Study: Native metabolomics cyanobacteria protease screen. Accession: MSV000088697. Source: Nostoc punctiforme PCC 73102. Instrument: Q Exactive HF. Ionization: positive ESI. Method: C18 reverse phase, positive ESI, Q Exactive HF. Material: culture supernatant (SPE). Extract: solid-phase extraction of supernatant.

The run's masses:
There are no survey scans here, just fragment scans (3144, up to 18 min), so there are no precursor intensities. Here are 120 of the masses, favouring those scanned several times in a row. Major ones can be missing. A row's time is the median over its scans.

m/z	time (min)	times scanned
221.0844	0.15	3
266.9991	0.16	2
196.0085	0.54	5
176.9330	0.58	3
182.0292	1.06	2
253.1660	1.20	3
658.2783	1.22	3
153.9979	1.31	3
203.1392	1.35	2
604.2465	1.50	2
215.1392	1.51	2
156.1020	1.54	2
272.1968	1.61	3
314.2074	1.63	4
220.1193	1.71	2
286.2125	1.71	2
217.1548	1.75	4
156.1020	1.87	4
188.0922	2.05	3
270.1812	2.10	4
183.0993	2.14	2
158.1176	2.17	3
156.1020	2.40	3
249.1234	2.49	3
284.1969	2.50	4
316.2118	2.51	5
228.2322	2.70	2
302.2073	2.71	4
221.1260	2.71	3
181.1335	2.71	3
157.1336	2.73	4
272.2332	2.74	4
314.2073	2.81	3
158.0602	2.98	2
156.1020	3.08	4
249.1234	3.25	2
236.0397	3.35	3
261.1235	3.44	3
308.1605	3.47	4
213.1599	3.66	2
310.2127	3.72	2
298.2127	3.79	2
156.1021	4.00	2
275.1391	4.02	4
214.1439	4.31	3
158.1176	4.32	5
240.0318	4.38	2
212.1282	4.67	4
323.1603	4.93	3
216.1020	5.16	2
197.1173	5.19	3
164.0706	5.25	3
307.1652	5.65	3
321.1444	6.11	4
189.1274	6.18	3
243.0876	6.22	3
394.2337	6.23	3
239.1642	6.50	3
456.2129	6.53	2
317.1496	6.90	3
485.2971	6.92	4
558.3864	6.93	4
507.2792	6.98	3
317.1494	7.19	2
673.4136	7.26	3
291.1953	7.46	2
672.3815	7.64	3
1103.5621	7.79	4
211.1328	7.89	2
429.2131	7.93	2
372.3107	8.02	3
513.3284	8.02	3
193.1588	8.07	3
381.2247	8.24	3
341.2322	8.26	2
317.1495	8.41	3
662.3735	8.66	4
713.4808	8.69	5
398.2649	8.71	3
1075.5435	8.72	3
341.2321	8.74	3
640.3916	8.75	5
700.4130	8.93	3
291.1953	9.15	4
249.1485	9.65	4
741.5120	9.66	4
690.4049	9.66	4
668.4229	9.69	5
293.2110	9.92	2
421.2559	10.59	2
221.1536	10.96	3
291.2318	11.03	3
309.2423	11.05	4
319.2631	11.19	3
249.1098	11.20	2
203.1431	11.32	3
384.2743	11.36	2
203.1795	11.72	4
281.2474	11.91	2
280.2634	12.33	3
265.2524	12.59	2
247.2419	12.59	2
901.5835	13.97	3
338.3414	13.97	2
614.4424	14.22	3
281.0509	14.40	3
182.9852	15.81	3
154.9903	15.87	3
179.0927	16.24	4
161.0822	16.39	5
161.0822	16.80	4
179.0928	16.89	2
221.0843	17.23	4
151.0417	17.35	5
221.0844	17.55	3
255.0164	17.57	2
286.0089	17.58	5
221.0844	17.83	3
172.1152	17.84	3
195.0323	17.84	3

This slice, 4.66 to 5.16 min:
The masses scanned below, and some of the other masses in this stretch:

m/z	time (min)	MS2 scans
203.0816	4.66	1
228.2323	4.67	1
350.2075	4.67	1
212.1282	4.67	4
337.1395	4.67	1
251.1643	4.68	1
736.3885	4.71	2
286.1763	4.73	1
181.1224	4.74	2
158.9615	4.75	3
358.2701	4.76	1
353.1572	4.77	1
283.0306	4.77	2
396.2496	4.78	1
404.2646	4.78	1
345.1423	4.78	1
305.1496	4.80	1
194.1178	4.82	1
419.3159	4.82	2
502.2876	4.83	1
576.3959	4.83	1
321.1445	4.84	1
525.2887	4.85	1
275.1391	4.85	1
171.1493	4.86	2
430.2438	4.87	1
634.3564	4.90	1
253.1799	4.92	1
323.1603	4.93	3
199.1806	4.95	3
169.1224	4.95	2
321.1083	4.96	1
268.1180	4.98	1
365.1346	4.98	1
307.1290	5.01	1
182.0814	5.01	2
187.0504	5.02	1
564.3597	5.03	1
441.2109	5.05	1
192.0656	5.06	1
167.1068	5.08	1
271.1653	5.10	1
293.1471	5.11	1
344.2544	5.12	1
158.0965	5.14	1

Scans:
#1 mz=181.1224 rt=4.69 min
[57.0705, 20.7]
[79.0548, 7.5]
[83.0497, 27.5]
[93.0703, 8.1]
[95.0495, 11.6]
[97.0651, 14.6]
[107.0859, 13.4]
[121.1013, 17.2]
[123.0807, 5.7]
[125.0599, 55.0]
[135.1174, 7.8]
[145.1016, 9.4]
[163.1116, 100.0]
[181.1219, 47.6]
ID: Ion C11H17O2+, likely [M+H]+ of C11H16O2; structure open. Estimated probability 0.93.
Peak formulas, by exact mass:
- 57.0705 C4H9+
- 79.0548 C6H7+
- 83.0497 C5H7O+ (loss of C6H10O)
- 93.0703 C7H9+ (loss of C4H8O2)
- 95.0495 C6H7O+ (loss of C5H10O)
- 97.0651 C6H9O+ (loss of C5H8O)
- 107.0859 C8H11+ (loss of C3H6O2)
- 121.1013 C9H13+ (loss of C2H4O2)
- 123.0807 C8H11O+ (loss of C3H6O)
- 125.0599 C7H9O2+ (loss of C4H8)
- 135.1174 C10H15+ (loss of CH2O2)
- 145.1016 C11H13+ (loss of 2 H2O)
- 163.1116 C11H15O+ (loss of H2O)
- 181.1219 C11H17O2+ precursor
Possible structures for C11H16O2 [M+H]+ (probability):
- 3-methyl-1-(7-oxabicyclo[2.2.1]heptan-2-yl)but-2-en-1-one, CC(C)=CC(=O)C1CC2CCC1O2 9%
- 2,2-dimethyl-5,6,7,8-tetrahydro-3H-chromen-4-one, CC1(C)CC(=O)C2=C(CCCC2)O1 6%
- CC(C)=CC(=O)CC1CCCC1=O (in silico) 3%
- none of these 82%

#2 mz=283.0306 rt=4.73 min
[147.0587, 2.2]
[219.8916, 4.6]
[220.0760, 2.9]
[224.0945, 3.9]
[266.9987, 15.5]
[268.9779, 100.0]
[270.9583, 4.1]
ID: Likely inorganic or metal-containing ion. Estimated probability 0.80.

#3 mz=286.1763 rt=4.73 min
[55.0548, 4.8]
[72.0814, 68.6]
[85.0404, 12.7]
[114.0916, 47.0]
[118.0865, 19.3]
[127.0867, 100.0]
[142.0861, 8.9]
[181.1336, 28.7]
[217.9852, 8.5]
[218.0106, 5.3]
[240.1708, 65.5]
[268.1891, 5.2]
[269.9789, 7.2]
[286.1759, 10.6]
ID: Ion C13H24N3O4+, likely [M+H]+ of C13H23N3O4; structure open. Estimated probability 0.79.
Peak formulas, by exact mass:
- 55.0548 C4H7+
- 72.0814 C4H10N+
- 85.0404 C3H5N2O+
- 114.0916 C6H12NO+
- 118.0865 C5H12NO2+
- 127.0867 C6H11N2O+
- 142.0861 C7H12NO2+
- 181.1336 C10H17N2O+
- 240.1708 C12H22N3O2+ (loss of CH2O2)
- 286.1759 C13H24N3O4+ precursor

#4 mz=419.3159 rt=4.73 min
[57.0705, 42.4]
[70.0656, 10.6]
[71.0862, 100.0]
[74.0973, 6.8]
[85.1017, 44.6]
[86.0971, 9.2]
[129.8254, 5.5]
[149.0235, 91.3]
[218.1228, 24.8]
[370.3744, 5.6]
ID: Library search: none. Formula: undetermined. Low-mass fragments fit 85.1017 C6H13+, 71.0862 C5H11+, 70.0656 C4H8N+.

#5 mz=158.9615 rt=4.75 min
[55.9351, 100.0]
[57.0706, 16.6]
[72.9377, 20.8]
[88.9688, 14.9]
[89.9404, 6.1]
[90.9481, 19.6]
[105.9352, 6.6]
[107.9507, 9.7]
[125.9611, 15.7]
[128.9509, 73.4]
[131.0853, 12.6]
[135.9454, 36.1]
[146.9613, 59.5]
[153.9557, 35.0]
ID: Likely salt cluster ion. Estimated probability 0.80.

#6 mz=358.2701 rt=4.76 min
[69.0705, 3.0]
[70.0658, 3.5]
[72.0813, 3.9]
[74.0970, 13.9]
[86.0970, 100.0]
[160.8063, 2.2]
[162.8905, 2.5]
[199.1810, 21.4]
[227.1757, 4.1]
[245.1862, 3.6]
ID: Ion C18H36N3O4+, likely [M+H]+ of C18H35N3O4; structure open. Estimated probability 0.97.
Peak formulas, by exact mass:
- 74.0970 C4H12N+
- 86.0970 C5H12N+
- 199.1810 C11H23N2O+
- 227.1757 C12H23N2O2+
Possible structures for C18H35N3O4 [M+H]+ (probability):
- Leu-leu-leu, CC(C)CC(N)C(=O)NC(CC(C)C)C(=O)NC(CC(C)C)C(=O)O 15%
- Ile-Ile-Ile, CCC(C)C(N)C(=O)NC(C(=O)NC(C(=O)O)C(C)CC)C(C)CC 4%
- none of these 81%

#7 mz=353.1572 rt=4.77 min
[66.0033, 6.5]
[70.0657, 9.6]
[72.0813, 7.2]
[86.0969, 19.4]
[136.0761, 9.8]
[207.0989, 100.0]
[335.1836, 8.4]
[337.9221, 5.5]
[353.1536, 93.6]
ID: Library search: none. Formula: undetermined. Neutral losses: C6H10O4 to 207.0989. Low-mass fragments fit 136.0761 C8H10NO+, 86.0969 C5H12N+, 72.0813 C4H10N+, 70.0657 C4H8N+. Often a marker: 86.0969 (leucine or isoleucine immonium); isomers are possible.

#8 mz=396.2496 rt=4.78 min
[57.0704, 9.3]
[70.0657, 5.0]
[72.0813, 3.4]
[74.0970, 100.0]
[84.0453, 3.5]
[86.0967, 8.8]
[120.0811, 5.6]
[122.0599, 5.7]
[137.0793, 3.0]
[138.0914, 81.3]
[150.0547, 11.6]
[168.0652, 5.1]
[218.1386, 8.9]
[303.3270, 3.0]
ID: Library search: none. Tentative formulas, best first: C20H34N3O5+, score 0.84. The first would be C20H33N3O5 as [M+H]+. Assuming C20H34N3O5+: peaks explained: 218.1386 C10H20NO4+, 168.0652 C8H10NO3+, 150.0547 C8H8NO2+, 138.0914 C8H12NO+, 122.0599 C7H8NO+, 120.0811 C8H10N+, 86.0967 C5H12N+, 74.0970 C4H12N+, 70.0657 C4H8N+, 57.0704 C4H9+.

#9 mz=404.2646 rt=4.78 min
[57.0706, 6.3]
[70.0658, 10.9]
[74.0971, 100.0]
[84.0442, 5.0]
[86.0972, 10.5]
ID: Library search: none. Tentative formulas, best first: C20H38NO7+, score 0.46. Low-mass fragments fit 84.0442 C4H6NO+, 74.0971 C4H12N+.

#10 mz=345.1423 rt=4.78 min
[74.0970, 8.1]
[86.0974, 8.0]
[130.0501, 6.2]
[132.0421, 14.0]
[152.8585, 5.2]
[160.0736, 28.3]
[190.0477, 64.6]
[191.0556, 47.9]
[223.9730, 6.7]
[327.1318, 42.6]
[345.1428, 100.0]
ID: Ion formula probably C16H22N2NaO5+. Estimated probability 0.74.
Peak formulas, by exact mass:
- 74.0970 C4H12N+
- 86.0974 C5H12N+
- 130.0501 C5H8NO3+
- 132.0421 C6H7NNaO+
- 160.0736 C8H11NNaO+
- 190.0477 C8H9NNaO3+
- 191.0556 C8H10NNaO3+•
- 327.1318 C16H20N2NaO4+ (loss of H2O)
- 345.1428 C16H22N2NaO5+ precursor

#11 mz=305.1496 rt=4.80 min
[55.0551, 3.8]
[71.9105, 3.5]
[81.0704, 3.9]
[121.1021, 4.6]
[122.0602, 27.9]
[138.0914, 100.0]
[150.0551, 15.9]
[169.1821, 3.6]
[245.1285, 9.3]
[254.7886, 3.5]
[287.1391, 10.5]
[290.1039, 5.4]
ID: Ion C16H21N2O4+, likely [M+H]+ of C16H20N2O4; structure open. Estimated probability 0.87.
Peak formulas, by exact mass:
- 121.1021 C9H13+
- 122.0602 C7H8NO+
- 138.0914 C8H12NO+
- 150.0551 C8H8NO2+
- 245.1285 C14H17N2O2+ (loss of C2H4O2)
- 287.1391 C16H19N2O3+ (loss of H2O)

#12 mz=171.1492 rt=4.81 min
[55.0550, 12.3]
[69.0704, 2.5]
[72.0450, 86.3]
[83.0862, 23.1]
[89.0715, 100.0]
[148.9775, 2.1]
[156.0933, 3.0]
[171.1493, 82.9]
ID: Ion C9H19N2O+, likely [M+H]+ of C9H18N2O; structure open. Estimated probability 0.90.
Peak formulas, by exact mass:
- 55.0550 C4H7+
- 72.0450 C3H6NO+ (loss of C6H13N)
- 83.0862 C6H11+ (loss of C3H8N2O)
- 89.0715 C3H9N2O+ (loss of C6H10)
- 171.1493 C9H19N2O+ precursor
Possible structures for C9H18N2O [M+H]+ (probability):
- 3-Cyclohexyl-1,1-dimethylurea, CN(C)C(=O)NC1CCCCC1 28%
- none of these 72%

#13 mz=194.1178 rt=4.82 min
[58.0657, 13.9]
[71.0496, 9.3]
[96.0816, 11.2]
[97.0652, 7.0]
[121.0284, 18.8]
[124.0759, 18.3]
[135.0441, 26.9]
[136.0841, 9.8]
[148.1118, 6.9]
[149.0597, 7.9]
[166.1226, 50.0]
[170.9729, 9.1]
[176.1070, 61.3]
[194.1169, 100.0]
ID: Ion formula probably C11H16NO2+. Estimated probability 0.89.
Peak formulas, by exact mass:
- 58.0657 C3H8N+
- 71.0496 C4H7O+
- 96.0816 C6H10N+ (loss of C5H6O2)
- 97.0652 C6H9O+ (loss of C5H7NO)
- 121.0284 C7H5O2+ (loss of C4H11N)
- 124.0759 C7H10NO+ (loss of C4H6O)
- 135.0441 C8H7O2+ (loss of C3H9N)
- 148.1118 C10H14N+ (loss of CH2O2)
- 149.0597 C9H9O2+ (loss of C2H7N)
- 166.1226 C10H16NO+ (loss of CO)
- 176.1070 C11H14NO+ (loss of H2O)
- 194.1169 C11H16NO2+ precursor

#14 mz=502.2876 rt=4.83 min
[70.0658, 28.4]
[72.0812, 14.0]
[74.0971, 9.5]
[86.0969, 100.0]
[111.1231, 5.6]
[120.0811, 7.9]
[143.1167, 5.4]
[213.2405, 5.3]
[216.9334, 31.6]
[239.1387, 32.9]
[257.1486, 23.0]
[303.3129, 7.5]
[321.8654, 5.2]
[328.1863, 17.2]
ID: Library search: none. Formula: undetermined. Low-mass fragments fit 120.0811 C8H10N+, 86.0969 C5H12N+, 72.0812 C4H10N+. Often a marker: 86.0969 (leucine or isoleucine immonium); isomers are possible.

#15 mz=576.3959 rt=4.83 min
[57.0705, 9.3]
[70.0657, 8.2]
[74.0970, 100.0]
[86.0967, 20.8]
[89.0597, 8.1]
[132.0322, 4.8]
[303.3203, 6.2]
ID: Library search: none. Formula: undetermined. Low-mass fragments fit 89.0597 C4H9O2+, 86.0967 C5H12N+, 74.0970 C4H12N+, 70.0657 C4H8N+. Often a marker: 86.0967 (leucine or isoleucine immonium); isomers are possible.

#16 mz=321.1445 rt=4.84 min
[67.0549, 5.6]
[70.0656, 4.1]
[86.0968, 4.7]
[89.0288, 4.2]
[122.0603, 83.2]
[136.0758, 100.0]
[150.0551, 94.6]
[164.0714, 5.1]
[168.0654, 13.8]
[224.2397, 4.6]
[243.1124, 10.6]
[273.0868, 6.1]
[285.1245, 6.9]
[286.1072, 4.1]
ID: Ion formula probably C16H21N2O5+. Estimated probability 0.56.
Peak formulas, by exact mass:
- 67.0549 C5H7+
- 70.0656 C4H8N+
- 86.0968 C5H12N+
- 122.0603 C7H8NO+
- 136.0758 C8H10NO+
- 150.0551 C8H8NO2+
- 164.0714 C9H10NO2+
- 168.0654 C8H10NO3+
- 243.1124 C14H15N2O2+ (loss of C2H6O3)
- 273.0868 C14H13N2O4+
- 285.1245 C16H17N2O3+ (loss of 2 H2O)
- 286.1072 C16H16NO4+ (loss of H2O + NH3)
Possible structures for C16H20N2O5 [M+H]+ (probability):
- CC1=C(O)C(=CO)C(CO)=CN1Cc1cnc(C)c(O)c1CO 7%
- Cc1ncc(Cc2nc(C)c(O)c(CO)c2CO)c(CO)c1O 4%
- Cc1ncc(CO)c(Cc2nc(C)c(O)c(CO)c2CO)c1O 4%
- CC1=C(O)C(=CO)C(CO)=CN1Cc1c(CO)cnc(C)c1O 3%
- none of these 82%

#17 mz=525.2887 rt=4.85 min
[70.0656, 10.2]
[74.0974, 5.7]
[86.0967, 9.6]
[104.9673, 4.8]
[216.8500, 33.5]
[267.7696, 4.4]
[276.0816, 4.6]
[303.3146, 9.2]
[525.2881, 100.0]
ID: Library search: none. Formula: undetermined. Low-mass fragments fit 86.0967 C5H12N+, 70.0656 C4H8N+. Often a marker: 86.0967 (leucine or isoleucine immonium), 70.0656 (proline immonium); isomers are possible.

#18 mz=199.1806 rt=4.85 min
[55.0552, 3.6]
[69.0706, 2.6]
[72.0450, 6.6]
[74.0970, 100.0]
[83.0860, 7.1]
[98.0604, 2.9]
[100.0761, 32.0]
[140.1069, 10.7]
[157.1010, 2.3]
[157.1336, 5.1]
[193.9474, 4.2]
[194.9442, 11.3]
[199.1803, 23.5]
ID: Ion C11H23N2O+, likely [M+H]+ of C11H22N2O; structure open. Estimated probability 0.94.
Peak formulas, by exact mass:
- 72.0450 C3H6NO+
- 74.0970 C4H12N+
- 83.0860 C6H11+
- 100.0761 C5H10NO+ (loss of C6H13N)
- 140.1069 C8H14NO+ (loss of C3H9N)
- 157.1336 C8H17N2O+ (loss of C3H6)
- 199.1803 C11H23N2O+ precursor
Possible structures for C11H22N2O [M+H]+ (probability):
- 3-cyclohexyl-1,1-diethylurea, CCN(CC)C(=O)NC1CCCCC1 20%
- none of these 80%

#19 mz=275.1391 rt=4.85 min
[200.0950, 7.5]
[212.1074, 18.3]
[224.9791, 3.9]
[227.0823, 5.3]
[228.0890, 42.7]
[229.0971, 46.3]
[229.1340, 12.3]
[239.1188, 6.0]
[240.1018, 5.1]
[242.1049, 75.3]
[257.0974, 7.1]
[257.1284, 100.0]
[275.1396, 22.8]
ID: Ion C15H19N2O3+, likely [M+H]+ of C15H18N2O3; structure open. Estimated probability 0.94.
Peak formulas, by exact mass:
- 212.1074 C14H14NO+ (loss of CH5NO2)
- 227.0823 C13H11N2O2+
- 228.0890 C13H12N2O2+•
- 229.0971 C13H13N2O2+ (loss of C2H6O)
- 229.1340 C14H17N2O+ (loss of CH2O2)
- 239.1188 C15H15N2O+ (loss of 2 H2O)
- 240.1018 C15H14NO2+ (loss of H2O + NH3)
- 242.1049 C14H14N2O2+•
- 257.1284 C15H17N2O2+ (loss of H2O)
- 275.1396 C15H19N2O3+ precursor

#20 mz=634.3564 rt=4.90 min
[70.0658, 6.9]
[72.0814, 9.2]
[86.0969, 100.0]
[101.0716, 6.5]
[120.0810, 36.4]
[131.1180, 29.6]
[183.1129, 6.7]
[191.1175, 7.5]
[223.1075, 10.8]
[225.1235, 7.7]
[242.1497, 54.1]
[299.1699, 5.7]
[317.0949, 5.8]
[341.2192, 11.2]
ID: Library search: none. Formula: undetermined. Low-mass fragments fit 131.1180 C6H15N2O+, 120.0810 C8H10N+, 101.0716 C4H9N2O+, 86.0969 C5H12N+, 72.0814 C4H10N+. Often a marker: 120.0810 (phenylalanine immonium), 86.0969 (leucine or isoleucine immonium); isomers are possible.

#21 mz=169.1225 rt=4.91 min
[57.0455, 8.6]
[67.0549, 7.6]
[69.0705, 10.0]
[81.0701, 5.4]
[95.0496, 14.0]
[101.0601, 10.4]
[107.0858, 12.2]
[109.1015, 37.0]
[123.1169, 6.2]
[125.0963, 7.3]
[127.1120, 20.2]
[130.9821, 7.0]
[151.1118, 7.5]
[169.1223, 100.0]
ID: Ion C10H17O2+, likely [M+H]+ of C10H16O2; structure open. Estimated probability 0.94.
Peak formulas, by exact mass:
- 67.0549 C5H7+
- 69.0705 C5H9+
- 81.0701 C6H9+ (loss of C4H8O2)
- 95.0496 C6H7O+ (loss of C4H10O)
- 101.0601 C5H9O2+ (loss of C5H8)
- 107.0858 C8H11+ (loss of C2H6O2)
- 109.1015 C8H13+ (loss of C2H4O2)
- 123.1169 C9H15+ (loss of CH2O2)
- 125.0963 C8H13O+ (loss of C2H4O)
- 127.1120 C8H15O+ (loss of C2H2O)
- 151.1118 C10H15O+ (loss of H2O)
- 169.1223 C10H17O2+ precursor

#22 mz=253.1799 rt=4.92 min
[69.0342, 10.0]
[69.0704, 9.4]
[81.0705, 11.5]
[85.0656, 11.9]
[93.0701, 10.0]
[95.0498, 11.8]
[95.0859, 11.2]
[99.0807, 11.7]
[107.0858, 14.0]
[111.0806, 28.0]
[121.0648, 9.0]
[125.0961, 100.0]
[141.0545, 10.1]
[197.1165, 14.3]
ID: The ion is C15H25O3+. Estimated probability 1.00.
Peak formulas, by exact mass:
- 69.0342 C4H5O+
- 69.0704 C5H9+
- 81.0705 C6H9+
- 85.0656 C5H9O+
- 93.0701 C7H9+
- 95.0498 C6H7O+
- 95.0859 C7H11+
- 99.0807 C6H11O+
- 107.0858 C8H11+
- 111.0806 C7H11O+
- 121.0648 C8H9O+
- 125.0961 C8H13O+
- 141.0545 C7H9O3+

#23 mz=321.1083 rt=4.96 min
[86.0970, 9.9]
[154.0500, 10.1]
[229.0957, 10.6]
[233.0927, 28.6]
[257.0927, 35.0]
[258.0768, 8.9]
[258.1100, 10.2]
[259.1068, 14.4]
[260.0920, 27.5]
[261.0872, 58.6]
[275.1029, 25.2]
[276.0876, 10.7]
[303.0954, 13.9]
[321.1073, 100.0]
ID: The ion is C15H17N2O6+. Estimated probability 0.98.
Peak formulas, by exact mass:
- 86.0970 C5H12N+
- 154.0500 C7H8NO3+
- 233.0927 C12H13N2O3+ (loss of C3H4O3)
- 257.0927 C14H13N2O3+ (loss of CH2O2 + H2O)
- 258.0768 C14H12NO4+ (loss of CH5NO2)
- 260.0920 C14H14NO4+ (loss of CH3NO2)
- 261.0872 C13H13N2O4+ (loss of C2H4O2)
- 275.1029 C14H15N2O4+ (loss of CH2O2)
- 276.0876 C14H14NO5+ (loss of CH3NO)
- 321.1073 C15H17N2O6+ precursor

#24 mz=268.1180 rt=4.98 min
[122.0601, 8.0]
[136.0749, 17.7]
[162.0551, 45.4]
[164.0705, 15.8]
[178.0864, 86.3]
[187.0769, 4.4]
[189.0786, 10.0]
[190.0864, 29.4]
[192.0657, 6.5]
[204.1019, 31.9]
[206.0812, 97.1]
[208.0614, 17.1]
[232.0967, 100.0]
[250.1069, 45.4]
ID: Ion C13H18NO5+, likely [M+H]+ of C13H17NO5; structure open. Estimated probability 0.95.
Peak formulas, by exact mass:
- 122.0601 C7H8NO+
- 162.0551 C9H8NO2+
- 164.0705 C9H10NO2+
- 178.0864 C10H12NO2+ (loss of C3H6O3)
- 189.0786 C11H11NO2+•
- 190.0864 C11H12NO2+ (loss of C2H6O3)
- 192.0657 C10H10NO3+ (loss of C3H8O2)
- 204.1019 C12H14NO2+ (loss of CH2O2 + H2O)
- 206.0812 C11H12NO3+ (loss of C2H6O2)
- 208.0614 C10H10NO4+ (loss of C3H8O)
- 232.0967 C13H14NO3+ (loss of 2 H2O)

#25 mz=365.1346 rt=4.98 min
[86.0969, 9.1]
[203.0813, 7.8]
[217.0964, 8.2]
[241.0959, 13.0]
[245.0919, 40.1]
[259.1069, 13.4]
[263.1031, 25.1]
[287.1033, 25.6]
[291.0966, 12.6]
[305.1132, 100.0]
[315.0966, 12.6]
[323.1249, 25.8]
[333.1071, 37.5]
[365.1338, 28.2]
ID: Ion C17H21N2O7+, likely [M+H]+ of C17H20N2O7; structure open. Estimated probability 0.84.
Peak formulas, by exact mass:
- 86.0969 C5H12N+
- 203.0813 C11H11N2O2+
- 241.0959 C11H15NO5+•
- 245.0919 C13H13N2O3+
- 263.1031 C13H15N2O4+
- 287.1033 C15H15N2O4+ (loss of C2H6O3)
- 305.1132 C15H17N2O5+ (loss of C2H4O2)
- 323.1249 C15H19N2O6+ (loss of C2H2O)
- 365.1338 C17H21N2O7+ precursor

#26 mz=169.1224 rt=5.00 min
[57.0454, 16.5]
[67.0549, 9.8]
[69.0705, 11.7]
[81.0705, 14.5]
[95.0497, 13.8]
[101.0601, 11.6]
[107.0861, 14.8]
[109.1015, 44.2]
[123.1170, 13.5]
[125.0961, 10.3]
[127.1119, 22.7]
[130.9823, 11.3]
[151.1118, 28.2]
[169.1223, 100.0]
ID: Ion C10H17O2+, likely [M+H]+ of C10H16O2; structure open. Estimated probability 0.94.
Peak formulas, by exact mass:
- 67.0549 C5H7+
- 69.0705 C5H9+
- 81.0705 C6H9+ (loss of C4H8O2)
- 95.0497 C6H7O+ (loss of C4H10O)
- 101.0601 C5H9O2+ (loss of C5H8)
- 107.0861 C8H11+ (loss of C2H6O2)
- 109.1015 C8H13+ (loss of C2H4O2)
- 123.1170 C9H15+ (loss of CH2O2)
- 125.0961 C8H13O+ (loss of C2H4O)
- 127.1119 C8H15O+ (loss of C2H2O)
- 151.1118 C10H15O+ (loss of H2O)
- 169.1223 C10H17O2+ precursor

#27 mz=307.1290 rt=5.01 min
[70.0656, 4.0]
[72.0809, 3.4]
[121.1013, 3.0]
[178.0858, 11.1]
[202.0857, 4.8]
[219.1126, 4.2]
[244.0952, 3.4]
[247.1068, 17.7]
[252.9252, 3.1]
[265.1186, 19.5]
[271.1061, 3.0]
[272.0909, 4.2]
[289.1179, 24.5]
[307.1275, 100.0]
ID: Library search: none. Formula: undetermined. Neutral losses: C2H2O to 265.1186, C5H7NO3 to 178.0858. Low-mass fragments fit 121.1013 C9H13+, 72.0809 C4H10N+, 70.0656 C4H8N+. Often a marker: 70.0656 (proline immonium); isomers are possible.

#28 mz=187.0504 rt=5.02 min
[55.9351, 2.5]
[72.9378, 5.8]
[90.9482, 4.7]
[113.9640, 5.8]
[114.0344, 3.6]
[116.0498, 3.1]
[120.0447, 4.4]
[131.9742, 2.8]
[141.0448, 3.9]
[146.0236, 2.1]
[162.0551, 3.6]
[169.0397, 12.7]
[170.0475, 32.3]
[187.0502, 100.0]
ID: Ion C10H7N2O2+, likely [M+H]+ of C10H6N2O2; structure open. Estimated probability 0.96.
Peak formulas, by exact mass:
- 116.0498 C8H6N+ (loss of C2HNO2)
- 120.0447 C7H6NO+ (loss of C3HNO)
- 141.0448 C9H5N2+ (loss of CH2O2)
- 170.0475 C10H6N2O+•
- 187.0502 C10H7N2O2+ precursor

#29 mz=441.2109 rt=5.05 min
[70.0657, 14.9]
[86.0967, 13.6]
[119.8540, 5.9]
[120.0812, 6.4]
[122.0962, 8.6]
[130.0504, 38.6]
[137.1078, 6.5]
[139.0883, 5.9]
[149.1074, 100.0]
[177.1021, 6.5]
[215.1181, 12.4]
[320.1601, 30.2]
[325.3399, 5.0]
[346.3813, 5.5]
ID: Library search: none. Formula: undetermined. Low-mass fragments fit 149.1074 C9H13N2+, 137.1078 C8H13N2+, 130.0504 C5H8NO3+, 120.0812 C8H10N+, 86.0967 C5H12N+, 70.0657 C4H8N+.

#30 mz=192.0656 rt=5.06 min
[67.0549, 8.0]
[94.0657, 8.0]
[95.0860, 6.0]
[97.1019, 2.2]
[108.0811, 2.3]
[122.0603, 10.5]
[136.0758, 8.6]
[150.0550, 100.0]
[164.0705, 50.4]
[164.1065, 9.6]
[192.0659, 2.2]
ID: The ion is C10H10NO3+. Estimated probability 1.00.
Peak formulas, by exact mass:
- 67.0549 C5H7+
- 94.0657 C6H8N+ (loss of C4H2O3)
- 122.0603 C7H8NO+ (loss of C3H2O2)
- 136.0758 C8H10NO+ (loss of C2O2)
- 150.0550 C8H8NO2+ (loss of C2H2O)
- 164.0705 C9H10NO2+ (loss of CO)
- 192.0659 C10H10NO3+ precursor

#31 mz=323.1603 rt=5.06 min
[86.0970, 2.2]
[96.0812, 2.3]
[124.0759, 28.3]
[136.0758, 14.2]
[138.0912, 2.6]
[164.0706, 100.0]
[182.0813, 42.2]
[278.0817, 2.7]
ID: Ion formula probably C16H23N2O5+. Estimated probability 0.51.
Peak formulas, by exact mass:
- 124.0759 C7H10NO+
- 136.0758 C8H10NO+
- 164.0706 C9H10NO2+
- 182.0813 C9H12NO3+

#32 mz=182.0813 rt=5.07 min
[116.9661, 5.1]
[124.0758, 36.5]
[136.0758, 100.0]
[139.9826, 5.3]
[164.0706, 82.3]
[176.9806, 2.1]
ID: The ion is C9H12NO3+. Estimated probability 1.00.
Peak formulas, by exact mass:
- 124.0758 C7H10NO+ (loss of C2H2O2)
- 136.0758 C8H10NO+ (loss of CH2O2)
- 164.0706 C9H10NO2+ (loss of H2O)

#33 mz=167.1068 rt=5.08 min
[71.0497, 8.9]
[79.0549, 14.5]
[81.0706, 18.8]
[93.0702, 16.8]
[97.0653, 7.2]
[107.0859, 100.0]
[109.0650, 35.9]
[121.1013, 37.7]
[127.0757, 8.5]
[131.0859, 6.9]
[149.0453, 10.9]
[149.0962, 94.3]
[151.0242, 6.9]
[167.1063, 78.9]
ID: The ion is C10H15O2+. Estimated probability 1.00.
Peak formulas, by exact mass:
- 71.0497 C4H7O+ (loss of C6H8O)
- 79.0549 C6H7+ (loss of C4H8O2)
- 81.0706 C6H9+ (loss of C4H6O2)
- 93.0702 C7H9+ (loss of C3H6O2)
- 97.0653 C6H9O+ (loss of C4H6O)
- 107.0859 C8H11+ (loss of C2H4O2)
- 109.0650 C7H9O+ (loss of C3H6O)
- 121.1013 C9H13+ (loss of CH2O2)
- 127.0757 C7H11O2+ (loss of C3H4)
- 131.0859 C10H11+ (loss of 2 H2O)
- 149.0962 C10H13O+ (loss of H2O)
- 167.1063 C10H15O2+ precursor

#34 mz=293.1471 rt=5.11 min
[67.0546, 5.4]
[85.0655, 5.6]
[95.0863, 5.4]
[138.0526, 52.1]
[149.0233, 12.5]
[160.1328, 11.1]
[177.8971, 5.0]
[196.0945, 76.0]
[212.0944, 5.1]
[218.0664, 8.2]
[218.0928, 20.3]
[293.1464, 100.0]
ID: Ion formula probably C13H22N2NaO4+. Estimated probability 0.74.
Peak formulas, by exact mass:
- 67.0546 C5H7+
- 85.0655 C5H9O+
- 95.0863 C7H11+
- 138.0526 C5H9NNaO2+
- 149.0233 C8H5O3+
- 160.1328 C8H18NO2+
- 196.0945 C8H15NNaO3+ (loss of C5H7NO)
- 218.0928 C11H15NaO3+•
- 293.1464 C13H22N2NaO4+ precursor

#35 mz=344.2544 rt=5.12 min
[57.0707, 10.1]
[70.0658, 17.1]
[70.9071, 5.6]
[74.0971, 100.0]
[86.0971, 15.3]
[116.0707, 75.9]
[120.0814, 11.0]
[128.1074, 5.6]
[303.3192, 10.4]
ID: Ion formula probably C17H34N3O4+. Estimated probability 0.74.
Peak formulas, by exact mass:
- 57.0707 C4H9+
- 70.0658 C4H8N+
- 74.0971 C4H12N+
- 86.0971 C5H12N+
- 116.0707 C5H10NO2+
- 120.0814 C8H10N+
- 128.1074 C7H14NO+

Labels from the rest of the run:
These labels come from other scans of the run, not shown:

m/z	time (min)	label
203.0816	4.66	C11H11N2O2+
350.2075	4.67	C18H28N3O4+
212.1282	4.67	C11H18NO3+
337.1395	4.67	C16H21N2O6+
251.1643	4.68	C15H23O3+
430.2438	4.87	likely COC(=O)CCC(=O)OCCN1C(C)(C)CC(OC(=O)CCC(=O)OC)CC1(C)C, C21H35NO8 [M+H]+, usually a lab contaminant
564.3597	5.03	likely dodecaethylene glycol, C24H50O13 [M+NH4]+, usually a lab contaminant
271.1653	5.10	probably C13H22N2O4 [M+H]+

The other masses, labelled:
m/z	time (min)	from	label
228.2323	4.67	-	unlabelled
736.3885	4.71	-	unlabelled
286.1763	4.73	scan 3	probably C13H23N3O4 [M+H]+
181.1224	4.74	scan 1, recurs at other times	probably C11H16O2 [M+H]+ (perhaps background, or a peak's tail)
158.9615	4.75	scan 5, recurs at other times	probably a salt cluster ion (perhaps background, or a peak's tail)
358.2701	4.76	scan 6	probably C18H35N3O4 [M+H]+
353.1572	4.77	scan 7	unlabelled
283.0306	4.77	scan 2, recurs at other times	probably an inorganic or metal-containing ion (perhaps background, or a peak's tail)
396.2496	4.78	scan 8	unlabelled
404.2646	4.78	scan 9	unlabelled
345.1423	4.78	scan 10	tentatively C16H22N2NaO5+
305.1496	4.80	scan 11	probably C16H20N2O4 [M+H]+
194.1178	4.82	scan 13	tentatively C11H16NO2+
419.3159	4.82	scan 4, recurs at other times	unlabelled (perhaps background, or a peak's tail)
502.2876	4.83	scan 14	unlabelled
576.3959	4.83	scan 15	unlabelled
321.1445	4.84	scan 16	tentatively C16H21N2O5+
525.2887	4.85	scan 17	unlabelled
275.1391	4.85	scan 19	probably C15H18N2O3 [M+H]+
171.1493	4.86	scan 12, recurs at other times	probably C9H18N2O [M+H]+ (perhaps background, or a peak's tail)
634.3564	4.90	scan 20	unlabelled
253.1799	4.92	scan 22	C15H25O3+
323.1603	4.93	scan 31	tentatively C16H23N2O5+
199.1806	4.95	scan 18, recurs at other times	probably C11H22N2O [M+H]+ (perhaps background, or a peak's tail)
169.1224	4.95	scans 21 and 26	probably C10H16O2 [M+H]+
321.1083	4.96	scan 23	C15H17N2O6+
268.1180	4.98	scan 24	probably C13H17NO5 [M+H]+
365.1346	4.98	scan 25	probably C17H20N2O7 [M+H]+
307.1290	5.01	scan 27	unlabelled
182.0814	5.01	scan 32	C9H12NO3+
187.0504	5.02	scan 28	probably C10H6N2O2 [M+H]+
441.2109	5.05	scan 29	unlabelled
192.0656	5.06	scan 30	C10H10NO3+
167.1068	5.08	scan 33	C10H15O2+
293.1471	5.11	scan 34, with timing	probably [M+Na]+ of the molecule that gives 271.1653 (C13H22N2O4)
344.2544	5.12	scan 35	tentatively C17H34N3O4+
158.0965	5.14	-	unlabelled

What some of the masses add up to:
- At 5.10 min, 2 masses probably come from one molecule, C13H22N2O4: 271.1653 [M+H]+ and 293.1471 [M+Na]+.